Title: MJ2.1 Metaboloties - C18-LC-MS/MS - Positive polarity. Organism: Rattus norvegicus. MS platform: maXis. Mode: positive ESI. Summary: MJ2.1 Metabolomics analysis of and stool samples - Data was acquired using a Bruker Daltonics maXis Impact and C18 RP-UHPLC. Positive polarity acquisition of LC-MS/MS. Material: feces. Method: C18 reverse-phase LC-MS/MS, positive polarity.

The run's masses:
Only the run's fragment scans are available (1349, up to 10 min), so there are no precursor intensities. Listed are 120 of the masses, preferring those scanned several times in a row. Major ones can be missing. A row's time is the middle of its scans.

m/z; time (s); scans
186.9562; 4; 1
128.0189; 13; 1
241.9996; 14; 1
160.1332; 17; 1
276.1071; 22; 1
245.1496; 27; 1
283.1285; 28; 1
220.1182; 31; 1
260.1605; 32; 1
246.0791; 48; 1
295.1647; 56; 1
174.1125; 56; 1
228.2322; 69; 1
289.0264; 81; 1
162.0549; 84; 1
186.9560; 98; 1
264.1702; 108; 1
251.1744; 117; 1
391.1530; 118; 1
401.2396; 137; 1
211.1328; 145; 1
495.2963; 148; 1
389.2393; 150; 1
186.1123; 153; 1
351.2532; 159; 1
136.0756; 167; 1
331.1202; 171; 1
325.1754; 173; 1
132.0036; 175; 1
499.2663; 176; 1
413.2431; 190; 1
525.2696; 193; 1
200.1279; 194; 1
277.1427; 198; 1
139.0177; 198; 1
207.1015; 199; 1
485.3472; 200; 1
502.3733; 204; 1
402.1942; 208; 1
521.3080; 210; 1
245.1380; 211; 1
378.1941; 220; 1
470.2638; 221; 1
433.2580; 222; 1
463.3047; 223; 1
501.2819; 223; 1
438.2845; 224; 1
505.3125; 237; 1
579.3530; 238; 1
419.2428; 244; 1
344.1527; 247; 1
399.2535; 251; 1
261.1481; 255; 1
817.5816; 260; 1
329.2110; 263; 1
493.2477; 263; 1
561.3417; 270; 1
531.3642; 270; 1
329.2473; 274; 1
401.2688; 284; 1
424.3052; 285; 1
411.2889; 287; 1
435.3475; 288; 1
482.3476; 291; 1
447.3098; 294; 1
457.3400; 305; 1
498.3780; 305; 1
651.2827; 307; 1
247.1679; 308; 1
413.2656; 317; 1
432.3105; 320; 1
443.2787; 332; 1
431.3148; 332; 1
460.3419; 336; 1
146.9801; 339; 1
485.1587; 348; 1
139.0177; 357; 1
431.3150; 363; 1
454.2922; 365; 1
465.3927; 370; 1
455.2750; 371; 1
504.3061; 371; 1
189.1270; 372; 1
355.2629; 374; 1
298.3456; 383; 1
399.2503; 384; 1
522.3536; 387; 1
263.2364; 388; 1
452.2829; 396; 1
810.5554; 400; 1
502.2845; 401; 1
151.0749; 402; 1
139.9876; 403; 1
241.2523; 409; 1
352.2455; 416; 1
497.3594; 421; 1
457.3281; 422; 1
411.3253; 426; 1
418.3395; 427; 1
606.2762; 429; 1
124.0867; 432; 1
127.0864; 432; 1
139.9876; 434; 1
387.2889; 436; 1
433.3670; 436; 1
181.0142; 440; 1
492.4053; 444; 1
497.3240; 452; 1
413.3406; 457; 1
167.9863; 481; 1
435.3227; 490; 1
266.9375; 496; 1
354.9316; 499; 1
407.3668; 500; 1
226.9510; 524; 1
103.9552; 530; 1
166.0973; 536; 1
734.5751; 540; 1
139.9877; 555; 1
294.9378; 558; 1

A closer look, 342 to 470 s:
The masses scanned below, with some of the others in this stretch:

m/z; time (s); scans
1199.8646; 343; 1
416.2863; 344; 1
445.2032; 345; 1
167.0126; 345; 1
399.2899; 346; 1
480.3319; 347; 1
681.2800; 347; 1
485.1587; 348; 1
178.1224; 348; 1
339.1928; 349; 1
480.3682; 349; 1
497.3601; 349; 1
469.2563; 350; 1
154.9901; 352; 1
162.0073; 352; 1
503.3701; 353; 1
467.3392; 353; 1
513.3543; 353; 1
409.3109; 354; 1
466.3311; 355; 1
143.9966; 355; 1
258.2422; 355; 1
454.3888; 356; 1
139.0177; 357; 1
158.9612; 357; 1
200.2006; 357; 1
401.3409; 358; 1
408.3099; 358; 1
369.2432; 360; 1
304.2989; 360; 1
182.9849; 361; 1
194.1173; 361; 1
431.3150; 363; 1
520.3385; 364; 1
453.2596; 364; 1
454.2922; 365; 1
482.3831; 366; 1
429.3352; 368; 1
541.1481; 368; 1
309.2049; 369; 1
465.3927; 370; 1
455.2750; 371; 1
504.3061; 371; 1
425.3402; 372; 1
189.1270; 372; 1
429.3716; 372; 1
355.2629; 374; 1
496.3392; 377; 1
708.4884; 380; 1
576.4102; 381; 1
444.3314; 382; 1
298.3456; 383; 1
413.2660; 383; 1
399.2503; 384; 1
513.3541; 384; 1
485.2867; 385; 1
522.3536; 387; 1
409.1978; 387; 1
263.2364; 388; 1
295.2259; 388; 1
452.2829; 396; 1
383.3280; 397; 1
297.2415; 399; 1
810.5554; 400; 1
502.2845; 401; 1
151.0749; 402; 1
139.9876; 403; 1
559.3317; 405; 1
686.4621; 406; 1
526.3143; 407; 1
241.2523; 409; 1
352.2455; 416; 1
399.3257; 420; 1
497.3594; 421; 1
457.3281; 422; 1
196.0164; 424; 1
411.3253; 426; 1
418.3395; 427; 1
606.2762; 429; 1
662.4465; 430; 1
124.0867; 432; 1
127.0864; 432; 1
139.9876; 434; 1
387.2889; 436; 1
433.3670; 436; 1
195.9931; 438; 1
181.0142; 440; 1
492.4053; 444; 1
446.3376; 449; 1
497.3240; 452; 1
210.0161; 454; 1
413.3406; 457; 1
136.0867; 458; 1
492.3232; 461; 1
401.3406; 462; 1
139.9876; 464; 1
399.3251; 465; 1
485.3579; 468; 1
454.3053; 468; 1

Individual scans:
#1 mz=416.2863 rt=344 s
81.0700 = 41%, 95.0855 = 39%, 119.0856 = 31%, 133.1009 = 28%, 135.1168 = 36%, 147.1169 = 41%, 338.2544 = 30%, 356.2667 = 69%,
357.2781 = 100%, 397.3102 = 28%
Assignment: Likely ChenoDeoxyCholic acid, CC(CCC(=O)O)C1CCC2C3C(O)CC4CC(O)CCC4(C)C3CCC12C or a close isomer (C24H40O4, [M+Na]+). Class: Steroids and steroid derivatives. What was isolated is the M+1 isotope of that ion.

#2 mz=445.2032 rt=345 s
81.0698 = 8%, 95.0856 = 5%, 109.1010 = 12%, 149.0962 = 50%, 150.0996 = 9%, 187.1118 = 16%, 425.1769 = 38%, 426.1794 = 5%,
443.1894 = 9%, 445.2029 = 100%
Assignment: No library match. Tentative formulas, best first: C25H33O5S+ 0.23; C19H34NaO10+ 0.19. Fragments with one fitting formula: 149.0962 C10H13O+, 109.1010 C8H13+, 95.0856 C7H11+, 81.0698 C6H9+.

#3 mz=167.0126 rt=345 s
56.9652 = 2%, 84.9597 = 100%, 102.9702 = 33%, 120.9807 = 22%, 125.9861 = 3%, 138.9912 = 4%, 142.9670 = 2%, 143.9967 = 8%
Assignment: Reads as inorganic or metal-containing ion.

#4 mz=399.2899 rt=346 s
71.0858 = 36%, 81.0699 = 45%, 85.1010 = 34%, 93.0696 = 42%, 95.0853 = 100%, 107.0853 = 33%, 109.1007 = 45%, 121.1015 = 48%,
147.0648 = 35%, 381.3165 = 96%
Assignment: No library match. No confident formula. Fragments with one fitting formula: 121.1015 C9H13+, 109.1007 C8H13+, 107.0853 C8H11+, 95.0853 C7H11+, 93.0696 C7H9+, 85.1010 C6H13+, 81.0699 C6H9+, 71.0858 C5H11+.

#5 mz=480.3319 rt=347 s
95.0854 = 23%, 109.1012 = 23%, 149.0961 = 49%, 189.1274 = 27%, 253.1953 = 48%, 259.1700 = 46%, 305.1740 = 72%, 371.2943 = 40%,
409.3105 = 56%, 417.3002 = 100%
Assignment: Tentative composition C27H46NO6+.
Peak assignments: 417.3002: C26H41O4+; 371.2943: C25H39O2+; 305.1740: C18H25O4+; 259.1700: C17H23O2+; 253.1953: C19H25+; 189.1274: C13H17O+; 149.0961: C10H13O+; 109.1012: C8H13+; 95.0854: C7H11+

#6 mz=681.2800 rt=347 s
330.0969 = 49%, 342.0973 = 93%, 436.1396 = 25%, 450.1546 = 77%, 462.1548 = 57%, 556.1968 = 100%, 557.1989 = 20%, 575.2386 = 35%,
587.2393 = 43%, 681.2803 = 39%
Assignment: Tentative composition C39H41N2O9+.
Peak assignments: 681.2803: C39H41N2O9+ precursor; 587.2393: C33H35N2O8+; 575.2386: C32H35N2O8+; 556.1968: C32H30NO8+; 462.1548: C26H24NO7+; 450.1546: C25H24NO7+; 436.1396: C24H22NO7+; 342.0973: C18H16NO6+; 330.0969: C17H16NO6+

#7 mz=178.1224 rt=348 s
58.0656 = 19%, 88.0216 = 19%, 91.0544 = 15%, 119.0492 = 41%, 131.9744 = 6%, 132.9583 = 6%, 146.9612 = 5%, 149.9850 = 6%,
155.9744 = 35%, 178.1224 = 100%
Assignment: Ion formula C11H16NO+; adduct and structure open.

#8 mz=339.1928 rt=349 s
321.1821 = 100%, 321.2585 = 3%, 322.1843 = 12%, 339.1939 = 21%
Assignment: C20H28NaO3+; most likely C20H28O3 as [M+Na]+. No structure assigned.
Peak assignments: 339.1939: C20H28NaO3+ precursor; 321.1821: C20H26NaO2+
Ranked candidates for C20H28O3 [M+Na]+: CC(C)(O)c1ccc2c(c1)CCC1C(C)(C(=O)O)CCCC21C 46%; CC(C)c1ccc2c(c1)C(O)CC1C(C)(C(=O)O)CCCC21C 10%; other 44%

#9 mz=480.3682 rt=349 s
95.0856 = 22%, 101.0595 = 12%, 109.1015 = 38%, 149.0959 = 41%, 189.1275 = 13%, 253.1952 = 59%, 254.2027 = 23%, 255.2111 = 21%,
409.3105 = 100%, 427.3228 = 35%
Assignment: C28H50NO5+; most likely C28H46O5 as [M+NH4]+. No structure assigned. Class: Steroids and steroid derivatives.
Peak assignments: 409.3105: C28H41O2+; 255.2111: C19H27+; 254.2027: C19H26+•; 253.1952: C19H25+; 189.1275: C13H17O+; 149.0959: C10H13O+; 109.1015: C8H13+; 101.0595: C5H9O2+; 95.0856: C7H11+
Ranked candidates for C28H46O5 [M+NH4]+: CC(C=CC(C)C1CCC2C3C(O)CC4CC(O)CCC4(C)C3CC(O)C12C)C(C)C(=O)O 8%; Hippuristanol, CC1CC2(OC3CC4C5CCC6CC(O)CCC6(C)C5C(O)CC4(C)C3C2(C)O)OC1(C)C 4%; CC(C)C(C=CC(C)C1CCC2C3C(O)CC4CC(O)CCC4(C)C3CC(O)C12C)C(=O)O 4%; other 84%

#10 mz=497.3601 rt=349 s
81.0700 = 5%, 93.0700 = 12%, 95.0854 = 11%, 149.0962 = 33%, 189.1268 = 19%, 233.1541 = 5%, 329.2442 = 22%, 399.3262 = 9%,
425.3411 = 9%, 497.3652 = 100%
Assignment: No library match. Tentative formulas, best first: C30H50NaO4+ 0.20. Fragments with one fitting formula: 149.0962 C10H13O+, 95.0854 C7H11+, 93.0700 C7H9+, 81.0700 C6H9+.

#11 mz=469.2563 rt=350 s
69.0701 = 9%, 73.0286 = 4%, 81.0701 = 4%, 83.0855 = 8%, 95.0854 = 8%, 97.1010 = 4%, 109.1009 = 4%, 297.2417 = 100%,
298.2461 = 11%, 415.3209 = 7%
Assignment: Tentatively the lipid LPG 15:1 (C21H41O9P, [M+H]+).
Peak assignments: 297.2417: C18H33O3+; 95.0854: C7H11+; 83.0855: C6H11+; 69.0701: C5H9+

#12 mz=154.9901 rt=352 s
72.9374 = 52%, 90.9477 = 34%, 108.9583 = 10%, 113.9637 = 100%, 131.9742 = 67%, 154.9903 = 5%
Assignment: Reads as inorganic or metal-containing ion.

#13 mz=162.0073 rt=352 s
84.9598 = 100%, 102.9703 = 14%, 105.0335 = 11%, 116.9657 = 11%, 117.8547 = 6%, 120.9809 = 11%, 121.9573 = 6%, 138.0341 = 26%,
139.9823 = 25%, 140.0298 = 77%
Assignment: Reads as inorganic or metal-containing ion.

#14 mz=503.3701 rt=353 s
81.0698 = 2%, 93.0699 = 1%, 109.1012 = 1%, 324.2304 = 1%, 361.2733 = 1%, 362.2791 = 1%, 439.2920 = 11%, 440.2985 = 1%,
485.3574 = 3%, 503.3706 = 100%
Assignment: Tentative composition C29H52NaO5+. A better scan would help confirm this.

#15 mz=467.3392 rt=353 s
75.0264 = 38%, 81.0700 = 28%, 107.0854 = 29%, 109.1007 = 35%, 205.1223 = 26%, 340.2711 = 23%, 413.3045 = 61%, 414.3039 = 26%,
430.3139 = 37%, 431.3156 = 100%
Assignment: Tentative composition C27H48NO3S+. What was isolated is the M+1 isotope of that ion.

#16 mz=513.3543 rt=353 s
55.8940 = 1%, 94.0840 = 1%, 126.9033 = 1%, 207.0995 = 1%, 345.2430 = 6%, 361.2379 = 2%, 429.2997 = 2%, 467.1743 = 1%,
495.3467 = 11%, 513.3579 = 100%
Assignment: Ion formula C30H50NaO5+; adduct and structure open.
Peak assignments: 513.3579: C30H50NaO5+ precursor; 495.3467: C30H48NaO4+; 429.2997: C27H41O4+; 361.2379: C22H33O4+; 345.2430: C22H33O3+; 207.0995: C10H16NaO3+

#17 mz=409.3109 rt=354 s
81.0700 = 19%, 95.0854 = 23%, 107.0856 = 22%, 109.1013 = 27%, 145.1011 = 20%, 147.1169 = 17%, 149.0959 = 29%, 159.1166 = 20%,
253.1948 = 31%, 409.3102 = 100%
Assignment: Tentative composition C28H41O2+. This ion alone may not settle the call.
Peak assignments: 409.3102: C28H41O2+ precursor; 253.1948: C19H25+; 159.1166: C12H15+; 149.0959: C10H13O+; 147.1169: C11H15+; 145.1011: C11H13+; 109.1013: C8H13+; 107.0856: C8H11+; 95.0854: C7H11+; 81.0700: C6H9+

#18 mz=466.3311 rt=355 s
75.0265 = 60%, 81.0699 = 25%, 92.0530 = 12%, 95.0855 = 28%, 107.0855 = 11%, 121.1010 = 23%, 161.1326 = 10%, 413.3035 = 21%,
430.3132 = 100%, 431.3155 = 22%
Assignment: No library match. No confident formula. Fragments with one fitting formula: 161.1326 C12H17+, 121.1010 C9H13+, 107.0855 C8H11+, 95.0855 C7H11+, 81.0699 C6H9+.

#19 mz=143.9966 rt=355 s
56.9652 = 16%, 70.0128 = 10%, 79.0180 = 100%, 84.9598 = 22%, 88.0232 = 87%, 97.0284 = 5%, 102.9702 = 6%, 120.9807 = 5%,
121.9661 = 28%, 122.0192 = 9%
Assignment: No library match. No confident formula. Fragments with one fitting formula: 97.0284 C5H5O2+, 79.0180 C5H3O+.

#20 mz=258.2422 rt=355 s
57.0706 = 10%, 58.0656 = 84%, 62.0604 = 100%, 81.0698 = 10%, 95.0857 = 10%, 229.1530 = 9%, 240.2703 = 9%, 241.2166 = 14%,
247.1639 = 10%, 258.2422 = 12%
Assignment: Lipid: NAE 13:0 (C15H31NO2, [M+H]+).
Peak assignments: 258.2422: C15H32NO2+ precursor; 241.2166: C15H29O2+; 95.0857: C7H11+; 81.0698: C6H9+; 62.0604: C2H8NO+; 58.0656: C3H8N+; 57.0706: C4H9+

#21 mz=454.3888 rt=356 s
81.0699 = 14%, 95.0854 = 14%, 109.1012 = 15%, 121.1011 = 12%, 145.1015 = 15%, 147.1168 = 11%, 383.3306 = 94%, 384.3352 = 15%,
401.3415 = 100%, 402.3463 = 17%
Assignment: [M+NH4]+ of C27H48O4: 5beta-cholestane-3alpha,7alpha,12alpha,26-tetrol, CC(CO)CCCC(C)C1CCC2C3C(O)CC4CC(O)CCC4(C)C3CC(O)C12C, or an isomer much like it. Class: Steroids and steroid derivatives.
Peak assignments: 401.3415: C27H45O2+; 383.3306: C27H43O+; 147.1168: C11H15+; 145.1015: C11H13+; 121.1011: C9H13+; 109.1012: C8H13+; 95.0854: C7H11+; 81.0699: C6H9+
Ranked candidates for C27H48O4 [M+NH4]+: 5beta-cholestane-3alpha,7alpha,12alpha,26-tetrol, CC(CO)CCCC(C)C1CCC2C3C(O)CC4CC(O)CCC4(C)C3CC(O)C12C 41%; 5beta-Cholestane-3alpha,7alpha,12alpha,23-tetrol, CC(C)CC(O)CC(C)C1CCC2C3C(O)CC4CC(O)CCC4(C)C3CC(O)C12C 5%; Cholestane-3,7,12,25-tetrol, CC(CCCC(C)(C)O)C1CCC2C3C(O)CC4CC(O)CCC4(C)C3CC(O)C12C 4%; 5alpha-Cholestane-3alpha,7alpha,16alpha,26-tetrol, CC(CO)CCCC(C)C1C(O)CC2C3C(O)CC4CC(O)CCC4(C)C3CCC21C 4%; 5beta-cholestane-3alpha,7alpha,12alpha,24-tetrol, CC(C)C(O)CCC(C)C1CCC2C3C(O)CC4CC(O)CCC4(C)C3CC(O)C12C 3%; other 43%

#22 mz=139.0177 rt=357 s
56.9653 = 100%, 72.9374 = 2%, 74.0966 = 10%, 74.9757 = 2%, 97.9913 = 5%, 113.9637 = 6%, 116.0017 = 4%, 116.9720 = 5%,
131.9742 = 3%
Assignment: Reads as inorganic or metal-containing ion.

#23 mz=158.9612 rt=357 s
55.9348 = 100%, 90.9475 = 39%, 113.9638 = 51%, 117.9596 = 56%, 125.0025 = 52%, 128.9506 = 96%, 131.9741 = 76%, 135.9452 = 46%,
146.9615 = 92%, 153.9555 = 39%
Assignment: Reads as inorganic or metal-containing ion.

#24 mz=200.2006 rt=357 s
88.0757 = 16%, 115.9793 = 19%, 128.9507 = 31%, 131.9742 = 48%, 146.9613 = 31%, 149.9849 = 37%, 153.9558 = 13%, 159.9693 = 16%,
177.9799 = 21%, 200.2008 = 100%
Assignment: Ion formula C12H26NO+; adduct and structure open. A better scan would help confirm this. Much of the strong signal is not assigned to this ion.

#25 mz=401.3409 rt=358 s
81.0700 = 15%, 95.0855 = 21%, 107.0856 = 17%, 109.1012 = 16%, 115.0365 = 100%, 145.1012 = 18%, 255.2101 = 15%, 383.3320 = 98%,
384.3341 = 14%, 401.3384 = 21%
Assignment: Appears at about the same time as scan 21, and together they fit one molecule, C27H48O4, as [M+NH4]+ there and [M+H-2H2O]+ here. So this ion is probably C27H45O2+.
Peak assignments: 401.3384: C27H45O2+ precursor; 383.3320: C27H43O+; 255.2101: C19H27+; 145.1012: C11H13+; 109.1012: C8H13+; 107.0856: C8H11+; 95.0855: C7H11+; 81.0700: C6H9+

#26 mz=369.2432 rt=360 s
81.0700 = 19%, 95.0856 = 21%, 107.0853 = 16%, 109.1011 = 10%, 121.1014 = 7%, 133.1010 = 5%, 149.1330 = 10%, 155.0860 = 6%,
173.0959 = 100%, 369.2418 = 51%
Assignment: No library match. Tentative formulas, best first: C24H33O3+ 0.62. Assuming C24H33O3+: peaks explained: 173.0959 C12H13O+, 155.0860 C12H11+, 149.1330 C11H17+, 133.1010 C10H13+, 121.1014 C9H13+, 109.1011 C8H13+, 107.0853 C8H11+, 95.0856 C7H11+, 81.0700 C6H9+.

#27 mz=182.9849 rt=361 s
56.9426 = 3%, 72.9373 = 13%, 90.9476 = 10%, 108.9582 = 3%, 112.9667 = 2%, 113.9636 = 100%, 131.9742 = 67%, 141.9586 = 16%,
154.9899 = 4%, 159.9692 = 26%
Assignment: Reads as inorganic or metal-containing ion.

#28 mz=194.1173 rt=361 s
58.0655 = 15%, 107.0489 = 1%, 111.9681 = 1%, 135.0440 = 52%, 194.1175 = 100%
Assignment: Tentatively (4-carboxyphenyl)methyl-trimethylazanium, C[N+](C)(C)Cc1ccc(C(=O)O)cc1 (C11H16NO2, [M]+).
Peak assignments: 194.1175: C11H16NO2+ precursor; 135.0440: C8H7O2+; 58.0655: C3H8N+
Ranked candidates for C11H16NO2 [M]+: (4-carboxyphenyl)methyl-trimethylazanium, C[N+](C)(C)Cc1ccc(C(=O)O)cc1 58%; (3-carboxyphenyl)methyl-trimethylazanium, C[N+](C)(C)Cc1cccc(C(=O)O)c1 6%; other 36%

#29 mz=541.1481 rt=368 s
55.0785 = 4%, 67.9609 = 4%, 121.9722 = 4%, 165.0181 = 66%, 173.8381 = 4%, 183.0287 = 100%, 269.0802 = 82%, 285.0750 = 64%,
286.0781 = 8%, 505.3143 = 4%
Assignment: C31H25O9+; most likely C31H24O9 as [M+H]+. No structure assigned.
Peak assignments: 285.0750: C16H13O5+; 269.0802: C16H13O4+; 183.0287: C8H7O5+; 165.0181: C8H5O4+

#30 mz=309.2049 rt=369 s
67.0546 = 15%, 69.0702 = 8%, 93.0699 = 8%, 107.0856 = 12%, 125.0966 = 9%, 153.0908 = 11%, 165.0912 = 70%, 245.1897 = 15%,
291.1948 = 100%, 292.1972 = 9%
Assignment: Tentative composition C18H29O4+.
Peak assignments: 291.1948: C18H27O3+; 245.1897: C17H25O+; 165.0912: C10H13O2+; 153.0908: C9H13O2+; 125.0966: C8H13O+; 107.0856: C8H11+; 93.0699: C7H9+; 69.0702: C5H9+; 67.0546: C5H7+

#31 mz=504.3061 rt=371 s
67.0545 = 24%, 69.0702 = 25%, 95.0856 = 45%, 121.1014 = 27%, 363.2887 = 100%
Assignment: LPE 20:3, C25H46NO7P, [M+H]+; lysophosphatidylethanolamine by its class-specific fragments.
Peak assignments: 363.2887: C23H39O3+; 121.1014: C9H13+; 95.0856: C7H11+; 69.0702: C5H9+; 67.0545: C5H7+

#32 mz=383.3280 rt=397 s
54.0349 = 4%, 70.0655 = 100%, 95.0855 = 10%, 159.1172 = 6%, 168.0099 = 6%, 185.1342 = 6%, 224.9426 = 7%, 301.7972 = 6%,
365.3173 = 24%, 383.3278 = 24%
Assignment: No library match. Tentative formulas, best first: C22H43N2O3+ 0.70. If right, neutral C22H42N2O3, [M+H]+. Assuming C22H43N2O3+: peaks explained: 365.3173 C22H41N2O2+, 159.1172 C12H15+, 95.0855 C7H11+, 70.0655 C4H8N+. Precursor loses H2O to 365.3173.

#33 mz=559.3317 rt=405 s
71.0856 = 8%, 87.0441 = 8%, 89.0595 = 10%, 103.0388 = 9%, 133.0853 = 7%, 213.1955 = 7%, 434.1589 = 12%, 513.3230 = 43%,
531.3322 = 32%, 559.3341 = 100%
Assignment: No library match. No confident formula. Fragments with one fitting formula: 103.0388 C4H7O3+, 89.0595 C4H9O2+, 87.0441 C4H7O2+, 71.0856 C5H11+. Possible markers: 89.0595 (polyethylene glycol unit).

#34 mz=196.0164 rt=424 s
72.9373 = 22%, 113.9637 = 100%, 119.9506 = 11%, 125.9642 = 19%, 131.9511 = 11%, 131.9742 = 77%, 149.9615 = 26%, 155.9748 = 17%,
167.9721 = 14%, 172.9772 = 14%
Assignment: Reads as inorganic or metal-containing ion.

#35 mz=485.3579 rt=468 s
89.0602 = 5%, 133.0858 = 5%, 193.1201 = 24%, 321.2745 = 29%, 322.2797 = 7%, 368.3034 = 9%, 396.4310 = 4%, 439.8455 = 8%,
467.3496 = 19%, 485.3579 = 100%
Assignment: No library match. No confident formula. Fragments with one fitting formula: 133.0858 C6H13O3+, 89.0602 C4H9O2+. Possible markers: 133.0858 (polyethylene glycol unit), 89.0602 (polyethylene glycol unit).

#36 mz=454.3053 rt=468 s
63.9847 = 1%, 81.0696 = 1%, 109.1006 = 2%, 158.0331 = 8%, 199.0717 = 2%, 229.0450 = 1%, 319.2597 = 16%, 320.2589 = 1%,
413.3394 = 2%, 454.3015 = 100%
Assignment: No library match. No confident formula. Fragments with one fitting formula: 109.1006 C8H13+, 81.0696 C6H9+.

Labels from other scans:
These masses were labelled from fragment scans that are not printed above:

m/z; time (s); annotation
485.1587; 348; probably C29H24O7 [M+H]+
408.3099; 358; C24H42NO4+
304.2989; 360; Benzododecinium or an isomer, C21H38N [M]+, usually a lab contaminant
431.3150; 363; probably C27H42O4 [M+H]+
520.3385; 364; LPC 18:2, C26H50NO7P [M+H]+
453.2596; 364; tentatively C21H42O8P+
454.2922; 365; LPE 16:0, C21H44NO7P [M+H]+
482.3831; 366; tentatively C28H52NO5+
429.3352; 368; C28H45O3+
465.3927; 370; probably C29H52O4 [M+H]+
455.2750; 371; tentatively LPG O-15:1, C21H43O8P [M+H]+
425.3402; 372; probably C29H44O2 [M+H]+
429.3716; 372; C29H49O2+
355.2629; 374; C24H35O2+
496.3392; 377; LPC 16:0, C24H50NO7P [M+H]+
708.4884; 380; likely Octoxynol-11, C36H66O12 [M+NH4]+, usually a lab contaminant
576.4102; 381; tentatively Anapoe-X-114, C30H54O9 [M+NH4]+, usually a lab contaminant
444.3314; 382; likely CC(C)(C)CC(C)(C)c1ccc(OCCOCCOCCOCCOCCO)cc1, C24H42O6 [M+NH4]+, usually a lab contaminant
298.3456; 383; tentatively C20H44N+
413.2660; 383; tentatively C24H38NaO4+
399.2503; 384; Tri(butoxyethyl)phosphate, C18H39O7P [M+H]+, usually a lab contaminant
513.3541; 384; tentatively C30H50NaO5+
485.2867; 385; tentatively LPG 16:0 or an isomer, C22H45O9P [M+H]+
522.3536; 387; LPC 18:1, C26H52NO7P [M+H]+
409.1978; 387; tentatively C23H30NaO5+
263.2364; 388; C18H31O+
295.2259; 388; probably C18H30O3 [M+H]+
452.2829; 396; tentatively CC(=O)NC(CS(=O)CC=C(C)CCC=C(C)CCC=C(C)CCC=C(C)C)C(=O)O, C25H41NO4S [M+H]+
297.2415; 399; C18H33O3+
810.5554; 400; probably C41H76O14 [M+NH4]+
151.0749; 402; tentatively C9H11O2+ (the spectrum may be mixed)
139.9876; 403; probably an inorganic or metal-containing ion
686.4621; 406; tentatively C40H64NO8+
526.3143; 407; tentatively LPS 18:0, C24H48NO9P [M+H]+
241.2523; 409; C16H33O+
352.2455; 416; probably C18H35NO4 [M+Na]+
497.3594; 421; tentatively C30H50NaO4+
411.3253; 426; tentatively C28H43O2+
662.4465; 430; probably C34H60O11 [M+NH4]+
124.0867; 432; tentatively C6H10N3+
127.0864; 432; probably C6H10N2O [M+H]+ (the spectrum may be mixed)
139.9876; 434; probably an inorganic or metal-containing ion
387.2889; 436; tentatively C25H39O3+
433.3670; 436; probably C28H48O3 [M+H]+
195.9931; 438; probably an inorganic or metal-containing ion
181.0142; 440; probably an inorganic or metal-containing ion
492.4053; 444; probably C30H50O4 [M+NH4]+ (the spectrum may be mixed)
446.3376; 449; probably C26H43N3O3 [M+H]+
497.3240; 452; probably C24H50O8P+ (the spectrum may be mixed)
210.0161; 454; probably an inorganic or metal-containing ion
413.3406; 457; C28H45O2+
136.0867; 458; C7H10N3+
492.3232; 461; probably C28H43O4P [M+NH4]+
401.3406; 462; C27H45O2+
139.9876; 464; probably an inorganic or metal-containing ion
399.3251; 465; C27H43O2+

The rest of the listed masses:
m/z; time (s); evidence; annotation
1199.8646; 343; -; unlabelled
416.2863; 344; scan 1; perhaps an isotope peak of C24H40NaO4+
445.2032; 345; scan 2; unlabelled
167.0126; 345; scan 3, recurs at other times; probably an inorganic or metal-containing ion (perhaps background, or a peak's tail)
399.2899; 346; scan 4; unlabelled
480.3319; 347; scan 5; tentatively C27H46NO6+
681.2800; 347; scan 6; tentatively C39H41N2O9+
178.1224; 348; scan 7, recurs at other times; probably C11H16NO+ (perhaps background, or a peak's tail)
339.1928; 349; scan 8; probably C20H28O3 [M+Na]+
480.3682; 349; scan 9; probably C28H46O5 [M+NH4]+
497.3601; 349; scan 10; unlabelled
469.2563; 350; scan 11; tentatively LPG 15:1, C21H41O9P [M+H]+
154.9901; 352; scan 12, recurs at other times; probably an inorganic or metal-containing ion (perhaps background, or a peak's tail)
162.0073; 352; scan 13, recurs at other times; probably an inorganic or metal-containing ion (perhaps background, or a peak's tail)
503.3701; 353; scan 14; tentatively C29H52NaO5+
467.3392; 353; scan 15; perhaps an isotope peak of C27H48NO3S+
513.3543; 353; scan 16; C30H50NaO5+
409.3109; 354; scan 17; tentatively C28H41O2+
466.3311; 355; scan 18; unlabelled
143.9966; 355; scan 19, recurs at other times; unlabelled (perhaps background, or a peak's tail)
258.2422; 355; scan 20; NAE 13:0, C15H31NO2 [M+H]+
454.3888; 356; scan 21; 5beta-cholestane-3alpha,7alpha,12alpha,26-tetrol or an isomer, C27H48O4 [M+NH4]+
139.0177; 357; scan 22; probably an inorganic or metal-containing ion
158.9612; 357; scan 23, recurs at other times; probably an inorganic or metal-containing ion (perhaps background, or a peak's tail)
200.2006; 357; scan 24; probably C12H26NO+ (the spectrum may be mixed)
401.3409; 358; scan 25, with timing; probably [M+H-2H2O]+ of the molecule that gives 454.3888 (C27H48O4)
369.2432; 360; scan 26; unlabelled
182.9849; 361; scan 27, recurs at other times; probably an inorganic or metal-containing ion (perhaps background, or a peak's tail)
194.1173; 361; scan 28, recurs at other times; tentatively (4-carboxyphenyl)methyl-trimethylazanium, C11H16NO2 [M]+, usually a lab contaminant (perhaps background, or a peak's tail)
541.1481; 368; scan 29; probably C31H24O9 [M+H]+
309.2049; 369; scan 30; tentatively C18H29O4+
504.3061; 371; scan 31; LPE 20:3, C25H46NO7P [M+H]+
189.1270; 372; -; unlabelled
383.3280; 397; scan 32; unlabelled
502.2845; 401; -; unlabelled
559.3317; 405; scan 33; unlabelled
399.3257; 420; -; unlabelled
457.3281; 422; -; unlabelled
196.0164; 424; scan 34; probably an inorganic or metal-containing ion
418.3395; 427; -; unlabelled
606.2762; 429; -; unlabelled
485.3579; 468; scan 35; unlabelled
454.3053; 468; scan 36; unlabelled

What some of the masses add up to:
- At 356 s, 2 masses probably come from one molecule, 5beta-cholestane-3alpha,7alpha,12alpha,26-tetrol or an isomer (C27H48O4): 454.3888 [M+NH4]+ and 401.3409 [M+H-2H2O]+.